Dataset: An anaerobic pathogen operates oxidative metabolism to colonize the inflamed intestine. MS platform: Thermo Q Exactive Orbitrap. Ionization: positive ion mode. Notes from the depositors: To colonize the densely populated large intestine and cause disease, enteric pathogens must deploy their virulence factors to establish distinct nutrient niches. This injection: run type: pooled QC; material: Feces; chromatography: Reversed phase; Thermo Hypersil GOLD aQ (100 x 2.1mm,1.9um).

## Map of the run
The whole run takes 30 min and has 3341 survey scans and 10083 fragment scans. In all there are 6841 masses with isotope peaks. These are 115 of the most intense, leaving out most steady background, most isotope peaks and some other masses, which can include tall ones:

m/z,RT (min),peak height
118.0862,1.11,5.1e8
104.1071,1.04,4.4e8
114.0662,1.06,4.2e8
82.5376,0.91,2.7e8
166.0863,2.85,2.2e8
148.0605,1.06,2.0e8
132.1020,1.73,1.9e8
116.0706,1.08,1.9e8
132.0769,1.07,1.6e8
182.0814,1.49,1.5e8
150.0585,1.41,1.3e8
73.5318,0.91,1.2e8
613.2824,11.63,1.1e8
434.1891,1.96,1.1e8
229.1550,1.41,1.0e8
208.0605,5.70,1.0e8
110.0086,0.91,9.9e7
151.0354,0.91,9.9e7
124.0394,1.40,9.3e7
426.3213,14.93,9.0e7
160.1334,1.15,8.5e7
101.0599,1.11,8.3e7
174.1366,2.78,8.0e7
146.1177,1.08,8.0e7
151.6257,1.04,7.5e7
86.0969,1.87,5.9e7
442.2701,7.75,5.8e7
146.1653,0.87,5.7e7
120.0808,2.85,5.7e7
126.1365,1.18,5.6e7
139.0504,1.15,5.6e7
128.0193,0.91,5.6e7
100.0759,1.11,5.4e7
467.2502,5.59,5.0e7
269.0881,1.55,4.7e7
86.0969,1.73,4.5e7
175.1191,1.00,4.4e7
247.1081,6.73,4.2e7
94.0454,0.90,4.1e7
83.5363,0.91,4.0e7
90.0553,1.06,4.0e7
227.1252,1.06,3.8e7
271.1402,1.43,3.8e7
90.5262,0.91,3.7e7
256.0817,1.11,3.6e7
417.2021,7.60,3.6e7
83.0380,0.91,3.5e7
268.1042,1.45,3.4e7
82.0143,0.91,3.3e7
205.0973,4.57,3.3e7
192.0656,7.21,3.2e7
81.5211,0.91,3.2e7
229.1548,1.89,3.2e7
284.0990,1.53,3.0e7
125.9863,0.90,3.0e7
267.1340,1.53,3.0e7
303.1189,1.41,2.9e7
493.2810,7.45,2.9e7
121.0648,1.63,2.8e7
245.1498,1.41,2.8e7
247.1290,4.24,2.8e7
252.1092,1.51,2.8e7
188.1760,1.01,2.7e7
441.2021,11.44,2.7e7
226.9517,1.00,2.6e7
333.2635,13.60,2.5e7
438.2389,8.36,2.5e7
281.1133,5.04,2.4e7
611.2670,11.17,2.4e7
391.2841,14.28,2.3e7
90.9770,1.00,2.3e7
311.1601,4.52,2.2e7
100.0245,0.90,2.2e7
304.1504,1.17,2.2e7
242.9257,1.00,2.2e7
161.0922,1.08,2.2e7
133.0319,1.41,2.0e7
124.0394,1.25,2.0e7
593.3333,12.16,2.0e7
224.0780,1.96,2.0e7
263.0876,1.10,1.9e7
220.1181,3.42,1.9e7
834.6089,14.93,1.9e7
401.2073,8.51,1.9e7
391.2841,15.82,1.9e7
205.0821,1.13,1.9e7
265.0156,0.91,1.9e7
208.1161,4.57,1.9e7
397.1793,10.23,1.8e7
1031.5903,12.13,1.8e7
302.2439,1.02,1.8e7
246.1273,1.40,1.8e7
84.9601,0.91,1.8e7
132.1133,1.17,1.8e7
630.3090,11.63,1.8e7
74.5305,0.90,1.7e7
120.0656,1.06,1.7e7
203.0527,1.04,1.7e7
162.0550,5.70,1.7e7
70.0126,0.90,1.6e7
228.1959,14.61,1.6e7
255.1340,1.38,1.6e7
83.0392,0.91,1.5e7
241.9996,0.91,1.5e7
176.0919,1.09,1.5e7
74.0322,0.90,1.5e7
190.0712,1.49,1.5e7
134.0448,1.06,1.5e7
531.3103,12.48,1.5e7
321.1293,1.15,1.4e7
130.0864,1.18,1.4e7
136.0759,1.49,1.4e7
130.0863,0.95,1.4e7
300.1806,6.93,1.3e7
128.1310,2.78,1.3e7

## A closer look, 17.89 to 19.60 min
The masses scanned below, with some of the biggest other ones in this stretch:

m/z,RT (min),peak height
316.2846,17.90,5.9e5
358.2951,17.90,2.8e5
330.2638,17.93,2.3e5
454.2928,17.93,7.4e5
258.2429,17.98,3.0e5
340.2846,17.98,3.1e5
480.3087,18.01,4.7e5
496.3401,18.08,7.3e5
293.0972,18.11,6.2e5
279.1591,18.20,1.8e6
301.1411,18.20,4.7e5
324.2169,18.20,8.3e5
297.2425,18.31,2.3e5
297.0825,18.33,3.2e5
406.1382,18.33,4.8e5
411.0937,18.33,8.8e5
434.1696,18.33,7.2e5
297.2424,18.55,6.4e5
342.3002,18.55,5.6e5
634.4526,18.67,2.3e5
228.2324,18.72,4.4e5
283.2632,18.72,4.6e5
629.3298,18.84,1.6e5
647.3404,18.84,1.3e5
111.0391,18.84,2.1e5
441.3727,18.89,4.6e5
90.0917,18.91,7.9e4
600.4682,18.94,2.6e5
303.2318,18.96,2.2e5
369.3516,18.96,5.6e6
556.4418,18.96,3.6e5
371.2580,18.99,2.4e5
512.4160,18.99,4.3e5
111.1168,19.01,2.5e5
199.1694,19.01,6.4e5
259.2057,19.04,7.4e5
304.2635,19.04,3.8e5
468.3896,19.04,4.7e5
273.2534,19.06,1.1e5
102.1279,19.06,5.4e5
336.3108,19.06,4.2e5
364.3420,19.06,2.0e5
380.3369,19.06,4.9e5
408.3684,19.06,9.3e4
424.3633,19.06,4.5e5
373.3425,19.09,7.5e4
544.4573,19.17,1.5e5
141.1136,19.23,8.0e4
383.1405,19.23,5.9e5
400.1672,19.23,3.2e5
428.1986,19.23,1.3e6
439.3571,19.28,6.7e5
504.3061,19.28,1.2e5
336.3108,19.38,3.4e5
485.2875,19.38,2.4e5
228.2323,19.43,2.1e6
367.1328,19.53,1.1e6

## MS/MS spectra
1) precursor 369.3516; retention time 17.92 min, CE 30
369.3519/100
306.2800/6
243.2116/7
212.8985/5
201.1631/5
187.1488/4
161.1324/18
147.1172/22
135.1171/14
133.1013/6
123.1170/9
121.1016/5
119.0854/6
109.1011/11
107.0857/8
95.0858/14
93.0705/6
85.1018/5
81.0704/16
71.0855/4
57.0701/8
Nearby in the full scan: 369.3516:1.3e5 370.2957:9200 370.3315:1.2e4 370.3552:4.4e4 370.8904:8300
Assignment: Ion formula C27H45+; adduct and structure open.
Peaks:
369.3519 = precursor
243.2116 = C18H27+
201.1631 = C15H21+
187.1488 = C14H19+
161.1324 = C12H17+
147.1172 = C11H15+
135.1171 = C10H15+
133.1013 = C10H13+
123.1170 = C9H15+
121.1016 = C9H13+
119.0854 = C9H11+
109.1011 = C8H13+
107.0857 = C8H11+
95.0858 = C7H11+
93.0705 = C7H9+
85.1018 = C6H13+
81.0704 = C6H9+
71.0855 = C5H11+
57.0701 = C4H9+

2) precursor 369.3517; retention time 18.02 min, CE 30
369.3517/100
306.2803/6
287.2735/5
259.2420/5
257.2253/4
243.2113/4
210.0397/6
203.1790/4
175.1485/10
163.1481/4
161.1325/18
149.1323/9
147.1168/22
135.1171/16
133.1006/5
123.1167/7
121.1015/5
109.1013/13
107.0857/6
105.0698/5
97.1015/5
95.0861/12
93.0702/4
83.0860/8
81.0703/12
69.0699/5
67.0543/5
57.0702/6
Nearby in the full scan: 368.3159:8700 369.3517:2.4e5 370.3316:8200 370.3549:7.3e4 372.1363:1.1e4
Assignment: Ion formula C27H45+; adduct and structure open.
Peaks:
369.3517 = precursor
287.2735 = C21H35+
259.2420 = C19H31+
243.2113 = C18H27+
203.1790 = C15H23+
175.1485 = C13H19+
163.1481 = C12H19+
161.1325 = C12H17+
149.1323 = C11H17+
147.1168 = C11H15+
135.1171 = C10H15+
133.1006 = C10H13+
123.1167 = C9H15+
121.1015 = C9H13+
109.1013 = C8H13+
107.0857 = C8H11+
105.0698 = C8H9+
97.1015 = C7H13+
95.0861 = C7H11+
93.0702 = C7H9+
83.0860 = C6H11+
81.0703 = C6H9+
69.0699 = C5H9+
67.0543 = C5H7+
57.0702 = C4H9+

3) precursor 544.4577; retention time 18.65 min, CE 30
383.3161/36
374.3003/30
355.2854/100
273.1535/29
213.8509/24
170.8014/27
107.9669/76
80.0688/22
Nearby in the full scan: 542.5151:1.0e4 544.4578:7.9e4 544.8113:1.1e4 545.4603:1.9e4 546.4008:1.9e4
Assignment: Ion formula probably C31H62NO6+.

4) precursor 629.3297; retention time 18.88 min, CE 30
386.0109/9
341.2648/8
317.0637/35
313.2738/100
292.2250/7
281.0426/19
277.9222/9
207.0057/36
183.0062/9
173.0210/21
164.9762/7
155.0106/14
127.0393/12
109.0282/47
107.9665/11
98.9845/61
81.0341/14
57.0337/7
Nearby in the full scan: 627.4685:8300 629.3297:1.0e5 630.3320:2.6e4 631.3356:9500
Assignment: Small ions: 127.0393 C6H7O3+, 109.0282 C6H5O2+, 81.0341 C5H5O+, 57.0337 C3H5O+.

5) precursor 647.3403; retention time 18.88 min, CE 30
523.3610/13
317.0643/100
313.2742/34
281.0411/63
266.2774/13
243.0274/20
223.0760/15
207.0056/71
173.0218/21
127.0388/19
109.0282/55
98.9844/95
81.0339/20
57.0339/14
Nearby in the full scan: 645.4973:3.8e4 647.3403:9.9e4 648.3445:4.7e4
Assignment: Small ions: 127.0388 C6H7O3+, 109.0282 C6H5O2+, 81.0339 C5H5O+, 57.0339 C3H5O+.

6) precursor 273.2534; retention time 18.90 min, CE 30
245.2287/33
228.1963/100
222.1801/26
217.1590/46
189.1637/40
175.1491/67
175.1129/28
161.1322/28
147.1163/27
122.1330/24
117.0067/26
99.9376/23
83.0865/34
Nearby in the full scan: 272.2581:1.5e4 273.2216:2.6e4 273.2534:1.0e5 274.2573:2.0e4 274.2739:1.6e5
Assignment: Losses from the precursor: C2H7N to 228.1963.

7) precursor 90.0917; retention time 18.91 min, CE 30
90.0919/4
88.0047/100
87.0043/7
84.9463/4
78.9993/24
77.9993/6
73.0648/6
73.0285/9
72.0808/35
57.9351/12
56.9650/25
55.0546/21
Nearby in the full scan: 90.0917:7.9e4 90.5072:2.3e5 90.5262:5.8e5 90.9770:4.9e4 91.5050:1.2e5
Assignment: Ion C4H12NO+, likely [M+H]+ of C4H11NO; structure open. Some main peaks are unassigned, so the spectrum may be mixed. The spectrum may be mixed.

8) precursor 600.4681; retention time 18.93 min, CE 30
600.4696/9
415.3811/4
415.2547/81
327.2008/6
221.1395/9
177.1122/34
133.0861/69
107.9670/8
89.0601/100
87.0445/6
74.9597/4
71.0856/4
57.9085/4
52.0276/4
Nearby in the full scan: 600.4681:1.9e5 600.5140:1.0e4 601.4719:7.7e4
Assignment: [M+NH4]+ of C30H62O10; probably Polidocanol, CCCCCCCCCCCCOCCOCCOCCOCCOCCOCCOCCOCCOCCO or a near isomer.
Peaks:
600.4696 = precursor
415.2547 = C18H39O10+
327.2008 = C14H31O8+
221.1395 = C10H21O5+
177.1122 = C8H17O4+
133.0861 = C6H13O3+
89.0601 = C4H9O2+
87.0445 = C4H7O2+

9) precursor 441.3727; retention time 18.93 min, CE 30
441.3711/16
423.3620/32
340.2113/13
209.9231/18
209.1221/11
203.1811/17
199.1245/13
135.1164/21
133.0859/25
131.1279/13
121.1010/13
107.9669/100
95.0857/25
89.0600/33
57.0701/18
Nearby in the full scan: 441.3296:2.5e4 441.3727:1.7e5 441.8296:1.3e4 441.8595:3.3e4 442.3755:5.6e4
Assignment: Ion formula probably C30H49O2+. Some main peaks are unassigned, so the spectrum may be mixed.

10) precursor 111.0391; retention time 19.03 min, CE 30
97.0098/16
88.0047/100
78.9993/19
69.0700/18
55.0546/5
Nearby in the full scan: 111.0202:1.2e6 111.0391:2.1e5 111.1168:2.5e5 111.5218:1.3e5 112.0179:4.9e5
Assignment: No confident match or formula. The spectrum may be mixed.

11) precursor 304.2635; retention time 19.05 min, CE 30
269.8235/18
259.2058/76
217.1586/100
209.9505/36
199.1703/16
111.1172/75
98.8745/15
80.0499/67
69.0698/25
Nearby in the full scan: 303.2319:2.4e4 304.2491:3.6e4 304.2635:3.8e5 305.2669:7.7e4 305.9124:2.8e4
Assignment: Ion formula C20H34NO+; adduct and structure open.
Peaks:
259.2058 = C18H27O+
217.1586 = C15H21O+
111.1172 = C8H15+
80.0499 = C5H6N+
69.0698 = C5H9+

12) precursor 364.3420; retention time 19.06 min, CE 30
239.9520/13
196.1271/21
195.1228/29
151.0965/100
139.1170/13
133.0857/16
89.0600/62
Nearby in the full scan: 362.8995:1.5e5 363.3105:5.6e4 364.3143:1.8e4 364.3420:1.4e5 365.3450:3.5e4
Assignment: Ion C20H46NO4+, likely [M+NH4]+ of C20H42O4; structure open.
Possible structures for C20H42O4 [M+NH4]+ (probability):
2-[2-(2-tetradecoxyethoxy)ethoxy]ethanol, CCCCCCCCCCCCCCOCCOCCOCCO 51%
2-[2-(2-tetradecan-2-yloxyethoxy)ethoxy]ethanol, CCCCCCCCCCCCC(C)OCCOCCOCCO 5%
not listed 44%
Peaks:
151.0965 = C6H15O4+

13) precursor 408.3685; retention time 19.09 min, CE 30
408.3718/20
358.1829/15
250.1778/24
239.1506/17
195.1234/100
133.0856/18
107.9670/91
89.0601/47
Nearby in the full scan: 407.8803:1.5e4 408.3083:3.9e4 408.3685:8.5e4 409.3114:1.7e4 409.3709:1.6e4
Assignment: Ion C22H50NO5+, likely [M+NH4]+ of C22H46O5; structure open.
Possible structures for C22H46O5 [M+NH4]+ (probability):
2-[2-[2-(2-tetradecoxyethoxy)ethoxy]ethoxy]ethanol, CCCCCCCCCCCCCCOCCOCCOCCOCCO 28%
CCCCCCCCCCCCC(C)OCCOCCOCCOCCO (in silico) 3%
not listed 69%
Peaks:
408.3718 = precursor
195.1234 = C8H19O5+

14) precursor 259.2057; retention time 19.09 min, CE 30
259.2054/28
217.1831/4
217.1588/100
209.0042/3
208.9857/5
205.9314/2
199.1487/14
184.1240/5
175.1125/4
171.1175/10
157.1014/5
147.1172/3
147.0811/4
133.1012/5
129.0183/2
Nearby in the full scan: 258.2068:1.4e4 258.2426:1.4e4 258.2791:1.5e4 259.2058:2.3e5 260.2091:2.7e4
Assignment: Elutes with scan 11, which has this ion among its fragments, so it may be a piece broken off in the ion source. From this scan alone: Ion formula C18H27O+; adduct and structure open.
Peaks:
259.2054 = precursor
217.1588 = C15H21O+
199.1487 = C15H19+
171.1175 = C13H15+
157.1014 = C12H13+
147.0811 = C10H11O+
133.1012 = C10H13+

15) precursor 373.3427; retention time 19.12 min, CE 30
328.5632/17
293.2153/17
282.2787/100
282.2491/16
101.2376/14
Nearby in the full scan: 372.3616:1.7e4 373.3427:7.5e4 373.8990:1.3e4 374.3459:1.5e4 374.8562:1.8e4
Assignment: Ion formula C21H45N2O3+; adduct and structure open.
Peaks:
282.2787 = C18H36NO+

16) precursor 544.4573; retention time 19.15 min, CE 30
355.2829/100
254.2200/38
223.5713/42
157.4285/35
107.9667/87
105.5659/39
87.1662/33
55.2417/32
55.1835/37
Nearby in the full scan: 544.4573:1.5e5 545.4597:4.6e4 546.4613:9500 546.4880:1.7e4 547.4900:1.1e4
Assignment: Ion formula probably C31H62NO6+. Some main peaks are unassigned, so the spectrum may be mixed.

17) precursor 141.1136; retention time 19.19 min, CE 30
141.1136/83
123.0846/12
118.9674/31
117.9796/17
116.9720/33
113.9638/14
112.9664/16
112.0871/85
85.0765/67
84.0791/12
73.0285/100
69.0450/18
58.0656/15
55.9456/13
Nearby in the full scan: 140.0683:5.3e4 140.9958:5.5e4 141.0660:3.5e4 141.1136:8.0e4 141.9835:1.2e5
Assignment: Ion formula C6H13N4+; adduct and structure open. The spectrum may be mixed.

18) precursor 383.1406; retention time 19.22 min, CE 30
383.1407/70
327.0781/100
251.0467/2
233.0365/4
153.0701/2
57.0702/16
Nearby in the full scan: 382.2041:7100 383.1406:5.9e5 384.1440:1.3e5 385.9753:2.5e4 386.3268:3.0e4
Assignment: [M+H]+ of C22H23O4P; a weak lead is (2-tert-butylphenyl) diphenyl phosphate, CC(C)(C)c1ccccc1OP(=O)(Oc1ccccc1)Oc1ccccc1 or something close to it.
Possible structures for C22H23O4P [M+H]+ (probability):
(2-tert-butylphenyl) diphenyl phosphate, CC(C)(C)c1ccccc1OP(=O)(Oc1ccccc1)Oc1ccccc1 31%
(4-tert-butylphenyl) diphenyl phosphate, CC(C)(C)c1ccc(OP(=O)(Oc2ccccc2)Oc2ccccc2)cc1 22%
not listed 47%
Peaks:
383.1407 = precursor
327.0781 = C18H16O4P+
233.0365 = C12H10O3P+
57.0702 = C4H9+

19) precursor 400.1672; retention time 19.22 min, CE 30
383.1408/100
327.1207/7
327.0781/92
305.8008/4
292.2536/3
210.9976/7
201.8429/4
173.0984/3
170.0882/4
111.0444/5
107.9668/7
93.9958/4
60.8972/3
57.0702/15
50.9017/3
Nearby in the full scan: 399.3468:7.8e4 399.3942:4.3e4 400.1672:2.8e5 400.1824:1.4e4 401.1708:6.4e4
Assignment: Elutes with scan 18, and together they fit one molecule, C22H23O4P, as [M+H]+ there and [M+NH4]+ here. That would make the ion C22H27NO4P+.
Peaks:
383.1408 = C22H24O4P+
327.0781 = C18H16O4P+
57.0702 = C4H9+

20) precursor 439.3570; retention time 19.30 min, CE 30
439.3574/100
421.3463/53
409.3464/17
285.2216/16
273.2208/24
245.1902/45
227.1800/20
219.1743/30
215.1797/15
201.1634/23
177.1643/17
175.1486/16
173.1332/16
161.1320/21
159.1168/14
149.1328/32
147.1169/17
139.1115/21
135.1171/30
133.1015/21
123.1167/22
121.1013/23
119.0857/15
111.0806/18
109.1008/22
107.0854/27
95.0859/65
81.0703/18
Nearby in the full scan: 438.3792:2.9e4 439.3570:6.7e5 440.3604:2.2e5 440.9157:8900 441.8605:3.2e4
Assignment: Ion formula C30H47O2+; adduct and structure open.
Peaks:
439.3574 = precursor
421.3463 = C30H45O+
409.3464 = C29H45O+
285.2216 = C20H29O+
273.2208 = C19H29O+
245.1902 = C17H25O+
227.1800 = C17H23+
219.1743 = C15H23O+
215.1797 = C16H23+
201.1634 = C15H21+
177.1643 = C13H21+
175.1486 = C13H19+
173.1332 = C13H17+
161.1320 = C12H17+
159.1168 = C12H15+
149.1328 = C11H17+
147.1169 = C11H15+
139.1115 = C9H15O+
135.1171 = C10H15+
133.1015 = C10H13+
123.1167 = C9H15+
121.1013 = C9H13+
119.0857 = C9H11+
111.0806 = C7H11O+
109.1008 = C8H13+
107.0854 = C8H11+
95.0859 = C7H11+
81.0703 = C6H9+

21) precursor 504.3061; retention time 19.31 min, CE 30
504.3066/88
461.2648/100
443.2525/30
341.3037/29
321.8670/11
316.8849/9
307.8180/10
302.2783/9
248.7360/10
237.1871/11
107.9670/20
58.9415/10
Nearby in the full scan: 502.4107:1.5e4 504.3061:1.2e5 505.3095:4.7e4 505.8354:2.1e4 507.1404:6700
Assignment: Probably LPE 18:0, C23H48NO7P, as [M+Na]+. This scan alone may not settle the call.
Peaks:
504.3066 = precursor
461.2648 = C21H43NaO7P+
443.2525 = C21H41NaO6P+

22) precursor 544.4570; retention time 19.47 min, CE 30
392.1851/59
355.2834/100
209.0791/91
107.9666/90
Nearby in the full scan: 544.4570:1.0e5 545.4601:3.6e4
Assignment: Ion formula probably C31H62NO6+.

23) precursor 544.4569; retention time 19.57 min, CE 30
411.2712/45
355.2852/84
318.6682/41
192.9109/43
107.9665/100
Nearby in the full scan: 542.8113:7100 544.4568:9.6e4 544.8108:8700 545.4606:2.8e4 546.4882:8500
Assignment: Ion formula probably C31H62NO6+. Some main peaks are unassigned, so the spectrum may be mixed.

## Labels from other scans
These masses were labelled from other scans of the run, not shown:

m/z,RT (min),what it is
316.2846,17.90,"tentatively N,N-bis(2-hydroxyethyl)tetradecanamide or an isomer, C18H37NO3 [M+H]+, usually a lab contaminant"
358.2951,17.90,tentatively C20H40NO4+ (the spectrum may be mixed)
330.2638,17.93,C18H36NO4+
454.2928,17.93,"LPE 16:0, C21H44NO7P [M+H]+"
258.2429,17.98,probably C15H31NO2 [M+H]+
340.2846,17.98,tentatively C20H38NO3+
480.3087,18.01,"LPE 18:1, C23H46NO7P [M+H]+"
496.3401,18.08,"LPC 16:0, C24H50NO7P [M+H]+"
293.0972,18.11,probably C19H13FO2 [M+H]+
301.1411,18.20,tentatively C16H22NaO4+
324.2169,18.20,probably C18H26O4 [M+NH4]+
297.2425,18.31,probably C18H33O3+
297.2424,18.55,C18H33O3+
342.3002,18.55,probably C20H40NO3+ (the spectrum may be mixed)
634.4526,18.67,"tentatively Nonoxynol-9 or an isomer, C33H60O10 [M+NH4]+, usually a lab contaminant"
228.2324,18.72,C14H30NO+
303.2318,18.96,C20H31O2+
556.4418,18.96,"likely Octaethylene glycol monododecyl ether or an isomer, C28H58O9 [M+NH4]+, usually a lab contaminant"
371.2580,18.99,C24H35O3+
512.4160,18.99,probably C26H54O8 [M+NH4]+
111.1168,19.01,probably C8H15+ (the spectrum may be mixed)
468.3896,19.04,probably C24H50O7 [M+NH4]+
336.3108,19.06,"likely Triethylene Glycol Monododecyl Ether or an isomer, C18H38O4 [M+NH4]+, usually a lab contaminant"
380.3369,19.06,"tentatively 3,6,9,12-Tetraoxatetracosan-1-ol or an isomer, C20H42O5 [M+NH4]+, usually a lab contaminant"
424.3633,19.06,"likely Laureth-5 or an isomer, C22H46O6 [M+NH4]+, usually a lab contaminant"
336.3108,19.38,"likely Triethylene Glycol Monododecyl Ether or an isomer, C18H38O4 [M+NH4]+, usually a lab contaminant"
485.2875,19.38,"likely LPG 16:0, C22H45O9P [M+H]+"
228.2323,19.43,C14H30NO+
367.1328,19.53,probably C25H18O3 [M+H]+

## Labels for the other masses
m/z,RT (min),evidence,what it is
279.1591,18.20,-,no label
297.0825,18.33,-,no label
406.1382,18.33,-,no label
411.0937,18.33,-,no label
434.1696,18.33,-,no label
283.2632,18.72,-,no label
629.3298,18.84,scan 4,no label
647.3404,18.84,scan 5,no label
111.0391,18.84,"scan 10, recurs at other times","no label (perhaps background, or a peak's tail)"
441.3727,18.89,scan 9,tentatively C30H49O2+ (the spectrum may be mixed)
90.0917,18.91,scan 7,probably C4H11NO [M+H]+ (the spectrum may be mixed)
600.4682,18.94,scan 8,"likely Polidocanol or an isomer, C30H62O10 [M+NH4]+, usually a lab contaminant"
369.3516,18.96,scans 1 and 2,C27H45+
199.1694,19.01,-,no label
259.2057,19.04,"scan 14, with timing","C18H27O+, probably an in-source fragment of the molecule that gives 304.2635 (C20H34NO+)"
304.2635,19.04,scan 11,C20H34NO+
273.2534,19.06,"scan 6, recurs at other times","no label (perhaps background, or a peak's tail)"
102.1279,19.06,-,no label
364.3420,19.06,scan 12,probably C20H42O4 [M+NH4]+
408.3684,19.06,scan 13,probably C22H46O5 [M+NH4]+
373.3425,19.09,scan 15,C21H45N2O3+
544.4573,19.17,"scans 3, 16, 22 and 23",tentatively C31H62NO6+
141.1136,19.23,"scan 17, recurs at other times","probably C6H13N4+ (the spectrum may be mixed) (perhaps background, or a peak's tail)"
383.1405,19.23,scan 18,"tentatively (2-tert-butylphenyl) diphenyl phosphate or an isomer, C22H23O4P [M+H]+, usually a lab contaminant"
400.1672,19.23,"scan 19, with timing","probably [M+NH4]+ of the molecule that gives 383.1405 (tentatively (2-tert-butylphenyl) diphenyl phosphate or an isomer), usually a lab contaminant"
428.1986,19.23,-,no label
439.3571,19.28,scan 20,C30H47O2+
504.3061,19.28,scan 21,"likely LPE 18:0, C23H48NO7P [M+Na]+"

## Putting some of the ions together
- At 19.23 min, 2 masses probably come from one molecule, tentatively (2-tert-butylphenyl) diphenyl phosphate or an isomer (C22H23O4P), usually a lab contaminant: 383.1405 [M+H]+ and 400.1672 [M+NH4]+.